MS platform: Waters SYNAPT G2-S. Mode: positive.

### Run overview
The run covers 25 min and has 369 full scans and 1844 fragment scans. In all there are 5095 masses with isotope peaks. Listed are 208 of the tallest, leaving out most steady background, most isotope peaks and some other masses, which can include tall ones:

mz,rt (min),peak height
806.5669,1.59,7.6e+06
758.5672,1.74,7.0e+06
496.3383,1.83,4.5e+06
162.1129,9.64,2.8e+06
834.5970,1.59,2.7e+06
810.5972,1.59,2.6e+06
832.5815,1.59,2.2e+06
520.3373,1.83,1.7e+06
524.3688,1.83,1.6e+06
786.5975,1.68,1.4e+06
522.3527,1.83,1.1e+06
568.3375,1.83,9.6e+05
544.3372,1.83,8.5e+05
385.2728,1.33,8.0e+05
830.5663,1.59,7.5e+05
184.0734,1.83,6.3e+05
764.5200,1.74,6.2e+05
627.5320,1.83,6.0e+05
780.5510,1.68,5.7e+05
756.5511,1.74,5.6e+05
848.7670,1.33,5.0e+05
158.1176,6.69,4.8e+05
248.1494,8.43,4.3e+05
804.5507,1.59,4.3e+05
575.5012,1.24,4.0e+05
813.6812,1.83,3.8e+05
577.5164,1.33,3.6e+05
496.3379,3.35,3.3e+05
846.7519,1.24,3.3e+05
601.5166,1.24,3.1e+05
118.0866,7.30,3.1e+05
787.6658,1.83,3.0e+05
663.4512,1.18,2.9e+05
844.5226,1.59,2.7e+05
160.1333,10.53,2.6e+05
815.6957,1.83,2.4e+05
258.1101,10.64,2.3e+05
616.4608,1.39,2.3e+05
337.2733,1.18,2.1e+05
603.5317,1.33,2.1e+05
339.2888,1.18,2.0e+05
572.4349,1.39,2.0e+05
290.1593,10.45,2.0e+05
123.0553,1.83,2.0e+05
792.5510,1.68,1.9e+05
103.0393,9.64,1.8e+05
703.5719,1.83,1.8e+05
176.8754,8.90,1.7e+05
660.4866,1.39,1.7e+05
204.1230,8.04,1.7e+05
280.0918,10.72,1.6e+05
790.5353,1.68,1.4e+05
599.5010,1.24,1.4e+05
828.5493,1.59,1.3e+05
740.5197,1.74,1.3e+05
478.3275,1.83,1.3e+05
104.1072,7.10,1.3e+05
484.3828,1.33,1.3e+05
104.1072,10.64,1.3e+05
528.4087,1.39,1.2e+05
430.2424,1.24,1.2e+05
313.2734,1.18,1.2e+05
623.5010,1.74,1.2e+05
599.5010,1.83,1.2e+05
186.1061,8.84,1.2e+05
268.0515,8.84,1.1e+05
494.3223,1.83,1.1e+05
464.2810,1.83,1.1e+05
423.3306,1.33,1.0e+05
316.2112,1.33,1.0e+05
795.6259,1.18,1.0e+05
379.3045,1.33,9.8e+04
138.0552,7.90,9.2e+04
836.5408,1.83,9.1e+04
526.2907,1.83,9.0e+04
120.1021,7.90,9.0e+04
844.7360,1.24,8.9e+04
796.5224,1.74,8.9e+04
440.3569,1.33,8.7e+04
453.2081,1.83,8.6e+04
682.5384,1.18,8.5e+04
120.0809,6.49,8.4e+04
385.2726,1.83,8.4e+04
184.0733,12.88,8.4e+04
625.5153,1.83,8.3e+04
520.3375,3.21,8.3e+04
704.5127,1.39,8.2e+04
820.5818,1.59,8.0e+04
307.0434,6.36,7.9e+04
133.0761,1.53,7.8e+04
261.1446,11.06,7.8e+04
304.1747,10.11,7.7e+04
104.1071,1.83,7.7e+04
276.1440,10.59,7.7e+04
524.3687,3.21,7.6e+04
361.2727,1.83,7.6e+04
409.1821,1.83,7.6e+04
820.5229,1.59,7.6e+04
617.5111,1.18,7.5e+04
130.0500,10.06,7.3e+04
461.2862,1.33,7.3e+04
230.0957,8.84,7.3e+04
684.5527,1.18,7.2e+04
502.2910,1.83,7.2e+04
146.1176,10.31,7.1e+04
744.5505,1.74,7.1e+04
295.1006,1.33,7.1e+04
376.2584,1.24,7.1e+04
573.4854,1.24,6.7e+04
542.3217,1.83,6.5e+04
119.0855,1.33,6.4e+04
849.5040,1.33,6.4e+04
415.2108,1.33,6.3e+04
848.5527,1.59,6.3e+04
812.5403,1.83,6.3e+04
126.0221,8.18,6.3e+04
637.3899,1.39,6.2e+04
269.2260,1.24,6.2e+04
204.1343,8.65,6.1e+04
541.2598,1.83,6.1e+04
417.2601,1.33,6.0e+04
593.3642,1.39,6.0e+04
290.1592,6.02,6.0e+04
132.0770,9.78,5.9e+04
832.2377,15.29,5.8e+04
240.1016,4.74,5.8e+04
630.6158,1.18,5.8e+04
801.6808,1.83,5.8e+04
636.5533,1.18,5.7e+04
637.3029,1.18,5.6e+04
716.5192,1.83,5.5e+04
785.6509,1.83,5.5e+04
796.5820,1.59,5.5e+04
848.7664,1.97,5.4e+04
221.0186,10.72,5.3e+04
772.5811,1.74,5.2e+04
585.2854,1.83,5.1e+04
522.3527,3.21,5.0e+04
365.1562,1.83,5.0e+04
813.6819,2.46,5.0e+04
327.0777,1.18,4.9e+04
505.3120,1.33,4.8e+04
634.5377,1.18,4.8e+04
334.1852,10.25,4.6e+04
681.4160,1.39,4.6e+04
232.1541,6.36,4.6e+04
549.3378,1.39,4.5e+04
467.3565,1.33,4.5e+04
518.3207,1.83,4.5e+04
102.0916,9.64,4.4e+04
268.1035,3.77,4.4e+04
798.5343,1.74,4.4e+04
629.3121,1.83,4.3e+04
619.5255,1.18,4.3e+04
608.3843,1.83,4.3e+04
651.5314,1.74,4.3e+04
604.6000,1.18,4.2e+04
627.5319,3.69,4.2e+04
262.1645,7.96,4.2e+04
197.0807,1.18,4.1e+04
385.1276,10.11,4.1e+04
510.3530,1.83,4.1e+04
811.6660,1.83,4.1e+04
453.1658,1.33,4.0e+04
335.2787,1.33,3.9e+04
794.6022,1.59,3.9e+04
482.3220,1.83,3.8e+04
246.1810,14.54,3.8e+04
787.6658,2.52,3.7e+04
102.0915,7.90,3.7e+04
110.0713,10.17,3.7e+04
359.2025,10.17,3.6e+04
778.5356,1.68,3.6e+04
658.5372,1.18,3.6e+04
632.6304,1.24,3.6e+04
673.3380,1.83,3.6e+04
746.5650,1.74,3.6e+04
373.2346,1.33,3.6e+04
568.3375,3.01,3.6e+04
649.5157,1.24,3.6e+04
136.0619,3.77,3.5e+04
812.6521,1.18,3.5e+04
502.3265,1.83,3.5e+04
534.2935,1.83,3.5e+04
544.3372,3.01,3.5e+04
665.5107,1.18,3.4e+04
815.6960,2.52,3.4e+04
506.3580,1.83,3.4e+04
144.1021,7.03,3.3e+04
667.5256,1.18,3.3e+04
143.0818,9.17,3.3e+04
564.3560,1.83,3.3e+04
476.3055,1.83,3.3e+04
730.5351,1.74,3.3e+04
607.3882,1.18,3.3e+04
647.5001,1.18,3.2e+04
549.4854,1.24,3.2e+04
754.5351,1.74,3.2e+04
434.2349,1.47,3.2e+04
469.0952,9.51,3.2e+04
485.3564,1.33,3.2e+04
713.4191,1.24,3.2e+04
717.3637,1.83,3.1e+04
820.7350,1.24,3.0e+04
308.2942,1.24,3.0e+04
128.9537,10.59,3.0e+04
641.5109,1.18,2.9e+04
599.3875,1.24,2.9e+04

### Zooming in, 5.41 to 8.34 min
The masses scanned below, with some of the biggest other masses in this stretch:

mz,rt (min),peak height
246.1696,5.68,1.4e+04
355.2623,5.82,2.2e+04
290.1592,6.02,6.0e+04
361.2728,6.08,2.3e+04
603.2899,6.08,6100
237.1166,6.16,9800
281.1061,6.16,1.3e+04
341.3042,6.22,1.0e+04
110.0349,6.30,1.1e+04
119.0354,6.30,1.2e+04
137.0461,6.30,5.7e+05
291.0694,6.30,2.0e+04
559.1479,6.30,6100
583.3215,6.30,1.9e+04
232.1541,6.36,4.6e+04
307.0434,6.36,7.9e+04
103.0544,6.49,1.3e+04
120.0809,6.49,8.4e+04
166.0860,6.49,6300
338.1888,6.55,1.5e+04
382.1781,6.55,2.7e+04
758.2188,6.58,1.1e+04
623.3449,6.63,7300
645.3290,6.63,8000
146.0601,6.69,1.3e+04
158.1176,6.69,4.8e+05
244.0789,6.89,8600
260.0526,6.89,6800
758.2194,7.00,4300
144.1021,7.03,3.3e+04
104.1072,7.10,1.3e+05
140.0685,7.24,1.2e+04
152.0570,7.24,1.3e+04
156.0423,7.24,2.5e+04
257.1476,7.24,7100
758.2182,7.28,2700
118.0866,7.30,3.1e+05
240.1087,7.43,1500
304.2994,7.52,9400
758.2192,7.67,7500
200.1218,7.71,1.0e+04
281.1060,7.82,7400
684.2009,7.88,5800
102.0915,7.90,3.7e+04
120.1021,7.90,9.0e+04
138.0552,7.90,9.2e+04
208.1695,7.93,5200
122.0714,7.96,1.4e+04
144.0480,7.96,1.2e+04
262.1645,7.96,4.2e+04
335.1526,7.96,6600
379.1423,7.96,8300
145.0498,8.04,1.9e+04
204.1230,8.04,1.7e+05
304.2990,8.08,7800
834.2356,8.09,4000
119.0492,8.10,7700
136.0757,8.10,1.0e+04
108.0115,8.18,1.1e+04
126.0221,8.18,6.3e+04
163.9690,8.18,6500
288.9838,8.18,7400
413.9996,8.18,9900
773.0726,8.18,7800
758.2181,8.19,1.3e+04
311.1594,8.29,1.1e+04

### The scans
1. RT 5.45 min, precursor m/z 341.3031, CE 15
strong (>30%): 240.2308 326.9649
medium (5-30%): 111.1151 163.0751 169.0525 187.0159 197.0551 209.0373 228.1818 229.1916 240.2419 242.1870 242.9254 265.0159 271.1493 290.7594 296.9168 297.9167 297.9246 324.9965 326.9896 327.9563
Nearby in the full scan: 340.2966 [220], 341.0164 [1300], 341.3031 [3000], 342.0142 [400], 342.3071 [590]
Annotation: Best ion formula, uncertain: C21H41O3+. May be an in-source fragment. Some main peaks are unassigned, so the spectrum may be mixed. The spectrum may be mixed.

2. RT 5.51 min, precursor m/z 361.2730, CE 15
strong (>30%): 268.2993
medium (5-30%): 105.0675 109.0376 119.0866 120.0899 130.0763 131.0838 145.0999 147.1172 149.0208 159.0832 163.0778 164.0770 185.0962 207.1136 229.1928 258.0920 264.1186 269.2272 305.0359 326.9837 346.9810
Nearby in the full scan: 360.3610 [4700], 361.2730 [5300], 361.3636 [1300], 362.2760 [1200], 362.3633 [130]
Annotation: Composition C23H37O3+; not identified further. A better scan would help confirm this. Some main peaks are unassigned, so the spectrum may be mixed.

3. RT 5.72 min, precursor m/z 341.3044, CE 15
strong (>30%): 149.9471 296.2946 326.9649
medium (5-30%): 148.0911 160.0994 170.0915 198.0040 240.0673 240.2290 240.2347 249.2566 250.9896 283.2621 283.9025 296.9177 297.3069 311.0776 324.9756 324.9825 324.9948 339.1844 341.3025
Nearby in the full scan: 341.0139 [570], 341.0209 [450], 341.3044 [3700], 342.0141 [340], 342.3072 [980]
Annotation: Best ion formula, uncertain: C21H41O3+. May be an in-source fragment. Some main peaks are unassigned, so the spectrum may be mixed.

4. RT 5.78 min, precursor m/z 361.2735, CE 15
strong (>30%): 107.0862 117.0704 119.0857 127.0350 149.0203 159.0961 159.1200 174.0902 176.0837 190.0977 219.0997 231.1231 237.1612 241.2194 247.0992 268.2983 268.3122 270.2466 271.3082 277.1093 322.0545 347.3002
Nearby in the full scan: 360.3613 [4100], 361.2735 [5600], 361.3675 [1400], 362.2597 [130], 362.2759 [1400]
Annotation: Best ion formula, uncertain: C23H37O3+. A better scan would help confirm this. Some main peaks are unassigned, so the spectrum may be mixed.

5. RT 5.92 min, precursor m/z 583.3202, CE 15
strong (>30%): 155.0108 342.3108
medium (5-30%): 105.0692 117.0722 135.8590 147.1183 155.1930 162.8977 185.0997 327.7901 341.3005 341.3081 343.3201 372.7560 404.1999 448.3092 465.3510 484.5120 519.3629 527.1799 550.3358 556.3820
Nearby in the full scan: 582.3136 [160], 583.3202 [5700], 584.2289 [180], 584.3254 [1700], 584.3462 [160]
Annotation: Best ion formula, uncertain: C27H52O11P+. A better scan would help confirm this.

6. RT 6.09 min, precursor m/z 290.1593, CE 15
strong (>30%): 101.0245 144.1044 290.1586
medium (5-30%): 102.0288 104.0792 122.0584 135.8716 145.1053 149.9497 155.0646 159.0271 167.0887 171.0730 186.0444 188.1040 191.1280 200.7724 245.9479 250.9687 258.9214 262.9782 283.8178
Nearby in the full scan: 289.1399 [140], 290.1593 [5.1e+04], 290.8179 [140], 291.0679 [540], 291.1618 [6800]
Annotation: Best ion formula, uncertain: C13H24NO6+. A better scan would help confirm this.

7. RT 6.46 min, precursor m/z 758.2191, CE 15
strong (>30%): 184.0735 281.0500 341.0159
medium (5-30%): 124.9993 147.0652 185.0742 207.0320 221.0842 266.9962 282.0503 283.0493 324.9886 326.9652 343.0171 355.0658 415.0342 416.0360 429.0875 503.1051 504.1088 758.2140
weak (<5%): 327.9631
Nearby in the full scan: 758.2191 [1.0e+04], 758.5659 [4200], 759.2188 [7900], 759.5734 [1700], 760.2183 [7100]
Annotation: Likely siloxane background ion. A better scan would help confirm this.

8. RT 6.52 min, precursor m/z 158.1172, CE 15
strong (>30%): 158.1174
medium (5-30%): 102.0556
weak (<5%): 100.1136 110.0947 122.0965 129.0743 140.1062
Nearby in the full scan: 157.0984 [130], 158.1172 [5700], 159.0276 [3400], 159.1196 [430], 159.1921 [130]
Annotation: Composition C8H16NO2+; not identified further. A better scan would help confirm this.

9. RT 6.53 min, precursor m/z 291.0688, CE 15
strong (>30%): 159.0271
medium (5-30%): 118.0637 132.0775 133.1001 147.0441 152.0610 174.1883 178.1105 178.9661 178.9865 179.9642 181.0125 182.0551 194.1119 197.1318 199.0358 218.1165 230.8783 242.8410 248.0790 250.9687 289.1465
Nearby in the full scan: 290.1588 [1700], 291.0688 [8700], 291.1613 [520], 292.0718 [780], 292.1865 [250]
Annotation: [M+Na]+ of C10H12N4O5, probably Inosine, O=c1nc[nH]c2c1ncn2C1OC(CO)C(O)C1O. A better scan would help confirm this.
Annotated peaks:
  199.0358 C7H7N2O5+ (C3H5N2Na lost)
  132.0775 C4H10N3O2+ (C6H2NNaO3 lost)
  118.0637 C6H9NNa+ (C4H3N3O5 lost)
Ranked candidates for C10H12N4O5 [M+Na]+:
  Inosine, O=c1nc[nH]c2c1ncn2C1OC(CO)C(O)C1O 0.88
  not listed 0.12

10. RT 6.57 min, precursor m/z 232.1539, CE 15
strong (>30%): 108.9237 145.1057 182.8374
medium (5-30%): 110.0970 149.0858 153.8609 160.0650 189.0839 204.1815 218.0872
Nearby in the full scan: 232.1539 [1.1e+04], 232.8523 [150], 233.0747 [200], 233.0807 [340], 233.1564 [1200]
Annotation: Best ion formula, uncertain: C11H22NO4+. A better scan would help confirm this. Some main peaks are unassigned, so the spectrum may be mixed.

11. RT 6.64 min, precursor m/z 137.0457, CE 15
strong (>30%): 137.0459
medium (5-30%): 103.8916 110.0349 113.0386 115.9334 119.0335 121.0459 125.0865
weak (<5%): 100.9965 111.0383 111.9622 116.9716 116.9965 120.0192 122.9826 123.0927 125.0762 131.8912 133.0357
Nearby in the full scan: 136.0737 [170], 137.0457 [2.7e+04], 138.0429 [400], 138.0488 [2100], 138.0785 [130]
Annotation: Best ion formula, uncertain: C5H5N4O+.

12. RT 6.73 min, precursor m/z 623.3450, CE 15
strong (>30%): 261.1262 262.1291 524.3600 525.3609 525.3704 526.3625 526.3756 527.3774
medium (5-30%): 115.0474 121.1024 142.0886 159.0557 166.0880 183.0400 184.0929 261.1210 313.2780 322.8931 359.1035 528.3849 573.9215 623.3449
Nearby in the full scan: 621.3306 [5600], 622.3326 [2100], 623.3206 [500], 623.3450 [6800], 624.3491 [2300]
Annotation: Precursor loses H3PO4 to 525.3704.

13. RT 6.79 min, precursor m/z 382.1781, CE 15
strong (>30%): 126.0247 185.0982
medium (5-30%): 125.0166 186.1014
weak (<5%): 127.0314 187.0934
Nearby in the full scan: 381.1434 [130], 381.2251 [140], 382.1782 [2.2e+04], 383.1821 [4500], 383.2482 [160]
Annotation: Candidate ion formulas, none certain: C18H28N3O4S+, score 0.79. The first would be C18H27N3O4S as [M+H]+.

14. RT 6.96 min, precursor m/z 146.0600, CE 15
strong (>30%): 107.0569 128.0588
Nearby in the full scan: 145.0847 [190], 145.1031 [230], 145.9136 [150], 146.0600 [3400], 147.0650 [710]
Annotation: Best ion formula, uncertain: C9H8NO+. A better scan would help confirm this. Some main peaks are unassigned, so the spectrum may be mixed.

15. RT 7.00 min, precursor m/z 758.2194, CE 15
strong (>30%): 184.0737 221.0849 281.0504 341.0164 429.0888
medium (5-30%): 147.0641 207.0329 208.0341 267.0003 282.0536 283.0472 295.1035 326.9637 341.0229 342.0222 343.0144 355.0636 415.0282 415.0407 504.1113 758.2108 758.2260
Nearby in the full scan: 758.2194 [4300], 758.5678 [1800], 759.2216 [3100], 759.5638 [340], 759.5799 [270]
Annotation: Likely siloxane background ion.

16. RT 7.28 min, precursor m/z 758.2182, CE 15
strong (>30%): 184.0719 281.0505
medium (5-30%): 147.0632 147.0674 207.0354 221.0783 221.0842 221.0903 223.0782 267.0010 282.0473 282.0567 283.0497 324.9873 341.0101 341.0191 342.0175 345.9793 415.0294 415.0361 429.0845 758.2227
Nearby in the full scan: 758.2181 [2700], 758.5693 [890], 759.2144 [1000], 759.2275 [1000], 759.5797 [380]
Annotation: Likely siloxane background ion. A better scan would help confirm this.

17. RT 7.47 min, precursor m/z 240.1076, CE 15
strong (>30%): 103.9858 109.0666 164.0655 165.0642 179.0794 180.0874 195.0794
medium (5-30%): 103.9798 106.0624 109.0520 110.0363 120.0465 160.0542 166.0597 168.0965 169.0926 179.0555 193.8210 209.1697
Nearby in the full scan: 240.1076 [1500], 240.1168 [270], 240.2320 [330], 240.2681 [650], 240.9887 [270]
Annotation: Composition C9H14N5O3+; not identified further. A better scan would help confirm this. Some main peaks are unassigned, so the spectrum may be mixed. The spectrum may be mixed.

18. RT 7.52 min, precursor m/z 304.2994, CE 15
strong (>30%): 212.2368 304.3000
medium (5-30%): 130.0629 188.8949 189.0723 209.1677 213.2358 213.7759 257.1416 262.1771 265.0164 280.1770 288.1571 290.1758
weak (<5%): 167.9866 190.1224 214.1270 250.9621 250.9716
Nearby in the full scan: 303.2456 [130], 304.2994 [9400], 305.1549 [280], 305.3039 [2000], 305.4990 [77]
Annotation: [M]+ of C21H38N; a weak lead is Benzododecinium, CCCCCCCCCCCC[N+](C)(C)Cc1ccccc1 or something close to it. A better scan would help confirm this.
Annotated peaks:
  304.3000 precursor
  212.2368 C14H30N+ (C7H8 lost)

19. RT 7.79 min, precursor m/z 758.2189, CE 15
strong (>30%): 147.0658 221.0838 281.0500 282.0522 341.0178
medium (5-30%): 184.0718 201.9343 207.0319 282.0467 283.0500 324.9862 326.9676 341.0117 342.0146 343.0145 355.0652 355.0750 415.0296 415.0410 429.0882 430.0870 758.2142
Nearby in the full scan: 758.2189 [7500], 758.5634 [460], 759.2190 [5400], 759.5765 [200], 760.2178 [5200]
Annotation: Likely siloxane background ion.

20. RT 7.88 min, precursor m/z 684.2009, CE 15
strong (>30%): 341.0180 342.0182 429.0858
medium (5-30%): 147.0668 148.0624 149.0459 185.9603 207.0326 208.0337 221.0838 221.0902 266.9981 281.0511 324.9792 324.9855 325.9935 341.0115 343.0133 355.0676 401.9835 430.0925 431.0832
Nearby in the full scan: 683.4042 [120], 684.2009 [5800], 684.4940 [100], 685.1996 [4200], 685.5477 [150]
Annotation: Fragments with one fitting formula: 149.0459 C6H5N4O+, 148.0624 C6H6N5+, 147.0668 C7H7N4+.

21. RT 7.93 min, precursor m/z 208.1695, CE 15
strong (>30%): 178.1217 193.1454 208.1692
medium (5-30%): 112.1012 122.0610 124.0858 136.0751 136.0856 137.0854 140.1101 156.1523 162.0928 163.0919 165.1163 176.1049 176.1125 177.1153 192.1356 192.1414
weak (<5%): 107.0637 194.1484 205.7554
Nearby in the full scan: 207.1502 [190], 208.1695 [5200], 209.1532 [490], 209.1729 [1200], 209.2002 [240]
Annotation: Best ion formula, uncertain: C13H22NO+. A better scan would help confirm this.

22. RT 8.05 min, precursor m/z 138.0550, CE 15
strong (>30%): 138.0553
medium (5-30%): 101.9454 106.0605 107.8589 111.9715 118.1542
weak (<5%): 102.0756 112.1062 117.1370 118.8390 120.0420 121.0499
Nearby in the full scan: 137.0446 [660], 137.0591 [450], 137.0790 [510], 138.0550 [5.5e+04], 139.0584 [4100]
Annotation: Composition C7H8NO2+; not identified further. A better scan would help confirm this.

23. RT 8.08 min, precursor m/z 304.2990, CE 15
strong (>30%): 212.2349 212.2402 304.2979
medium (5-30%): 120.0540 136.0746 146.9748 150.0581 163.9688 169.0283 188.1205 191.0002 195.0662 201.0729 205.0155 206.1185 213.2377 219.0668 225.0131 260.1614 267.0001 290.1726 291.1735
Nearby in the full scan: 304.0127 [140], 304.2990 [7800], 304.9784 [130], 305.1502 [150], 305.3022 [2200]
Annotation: Best ion formula, uncertain: C21H38N+. A better scan would help confirm this. Some main peaks are unassigned, so the spectrum may be mixed.

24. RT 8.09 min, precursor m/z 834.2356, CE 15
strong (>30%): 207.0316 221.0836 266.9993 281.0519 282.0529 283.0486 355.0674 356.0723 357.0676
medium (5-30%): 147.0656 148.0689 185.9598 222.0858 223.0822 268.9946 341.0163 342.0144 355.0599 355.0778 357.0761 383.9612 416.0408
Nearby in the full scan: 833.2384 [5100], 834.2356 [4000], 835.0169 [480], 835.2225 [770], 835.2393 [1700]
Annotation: Fragments with one fitting formula: 147.0656 C6H11O4+.

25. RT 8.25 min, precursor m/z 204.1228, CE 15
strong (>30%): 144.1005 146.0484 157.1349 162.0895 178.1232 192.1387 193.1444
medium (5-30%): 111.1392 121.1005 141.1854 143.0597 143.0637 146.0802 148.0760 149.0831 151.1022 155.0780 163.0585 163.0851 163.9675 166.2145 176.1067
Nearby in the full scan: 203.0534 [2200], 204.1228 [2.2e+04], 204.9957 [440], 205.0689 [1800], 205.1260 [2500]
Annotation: Best ion formula, uncertain: C9H18NO4+. A better scan would help confirm this. Some main peaks are unassigned, so the spectrum may be mixed.

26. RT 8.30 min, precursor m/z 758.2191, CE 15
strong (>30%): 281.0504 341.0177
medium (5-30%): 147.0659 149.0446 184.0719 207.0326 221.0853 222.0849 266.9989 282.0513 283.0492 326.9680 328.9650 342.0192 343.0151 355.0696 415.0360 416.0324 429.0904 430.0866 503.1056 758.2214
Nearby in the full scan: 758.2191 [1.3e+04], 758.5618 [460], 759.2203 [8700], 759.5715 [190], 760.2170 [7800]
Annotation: Fragments with one fitting formula: 149.0446 C5H9O5+, 147.0659 C6H11O4+.

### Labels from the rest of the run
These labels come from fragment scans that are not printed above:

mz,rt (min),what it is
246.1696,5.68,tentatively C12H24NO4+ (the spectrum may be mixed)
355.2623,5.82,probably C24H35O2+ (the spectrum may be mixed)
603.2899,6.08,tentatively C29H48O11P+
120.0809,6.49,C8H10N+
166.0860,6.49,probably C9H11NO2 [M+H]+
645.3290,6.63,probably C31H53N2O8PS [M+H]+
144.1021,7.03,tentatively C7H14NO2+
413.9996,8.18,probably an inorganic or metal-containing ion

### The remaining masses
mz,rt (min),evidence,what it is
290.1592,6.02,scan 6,tentatively C13H24NO6+
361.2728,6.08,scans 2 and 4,probably C23H37O3+ (the spectrum may be mixed)
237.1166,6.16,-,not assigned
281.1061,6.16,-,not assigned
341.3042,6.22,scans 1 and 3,tentatively C21H41O3+ (the spectrum may be mixed)
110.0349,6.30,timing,probably an in-source fragment of the molecule that gives 137.0461 (tentatively C5H5N4O+)
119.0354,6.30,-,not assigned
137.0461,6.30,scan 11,tentatively C5H5N4O+
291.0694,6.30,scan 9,"likely Inosine, C10H12N4O5 [M+Na]+"
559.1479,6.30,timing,probably [2M+Na]+ of the molecule that gives 291.0694 (likely Inosine)
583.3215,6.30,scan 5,tentatively C27H52O11P+
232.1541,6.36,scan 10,tentatively C11H22NO4+ (the spectrum may be mixed)
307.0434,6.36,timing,probably [M+K]+ of the molecule that gives 291.0694 (likely Inosine)
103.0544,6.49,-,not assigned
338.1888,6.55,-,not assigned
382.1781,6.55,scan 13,not assigned
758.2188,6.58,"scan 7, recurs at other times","probably a siloxane background ion (perhaps background, or a peak's tail)"
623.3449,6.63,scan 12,not assigned
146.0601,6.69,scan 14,tentatively C9H8NO+ (the spectrum may be mixed)
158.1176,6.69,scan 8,probably C8H16NO2+
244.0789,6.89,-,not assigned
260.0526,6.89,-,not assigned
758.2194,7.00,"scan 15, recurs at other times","probably a siloxane background ion (perhaps background, or a peak's tail)"
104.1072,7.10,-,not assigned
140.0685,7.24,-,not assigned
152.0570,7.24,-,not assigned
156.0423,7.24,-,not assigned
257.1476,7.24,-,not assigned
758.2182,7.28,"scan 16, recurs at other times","probably a siloxane background ion (perhaps background, or a peak's tail)"
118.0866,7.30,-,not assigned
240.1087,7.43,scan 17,probably C9H14N5O3+ (the spectrum may be mixed)
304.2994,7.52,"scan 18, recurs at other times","tentatively Benzododecinium or an isomer, C21H38N [M]+, usually a lab contaminant (perhaps background, or a peak's tail)"
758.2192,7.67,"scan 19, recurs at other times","probably a siloxane background ion (perhaps background, or a peak's tail)"
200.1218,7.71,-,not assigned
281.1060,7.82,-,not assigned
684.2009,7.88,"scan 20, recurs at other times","not assigned (perhaps background, or a peak's tail)"
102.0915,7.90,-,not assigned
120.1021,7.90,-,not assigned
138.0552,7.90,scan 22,probably C7H8NO2+
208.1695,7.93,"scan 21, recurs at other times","tentatively C13H22NO+ (perhaps background, or a peak's tail)"
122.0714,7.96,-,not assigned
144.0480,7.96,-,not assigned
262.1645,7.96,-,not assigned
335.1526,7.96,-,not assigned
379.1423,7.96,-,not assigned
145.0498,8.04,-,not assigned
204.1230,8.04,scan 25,tentatively C9H18NO4+ (the spectrum may be mixed)
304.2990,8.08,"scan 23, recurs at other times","tentatively C21H38N+ (the spectrum may be mixed) (perhaps background, or a peak's tail)"
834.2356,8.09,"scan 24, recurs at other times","not assigned (perhaps background, or a peak's tail)"
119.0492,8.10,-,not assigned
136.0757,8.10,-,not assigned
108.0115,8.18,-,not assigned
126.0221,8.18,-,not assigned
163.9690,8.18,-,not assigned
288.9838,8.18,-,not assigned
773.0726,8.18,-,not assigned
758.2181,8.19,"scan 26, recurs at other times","not assigned (perhaps background, or a peak's tail)"
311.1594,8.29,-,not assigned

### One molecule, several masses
- At 6.30 min, 3 masses probably come from one molecule, likely Inosine (C10H12N4O5): 291.0694 [M+Na]+, 307.0434 [M+K]+ and 559.1479 [2M+Na]+.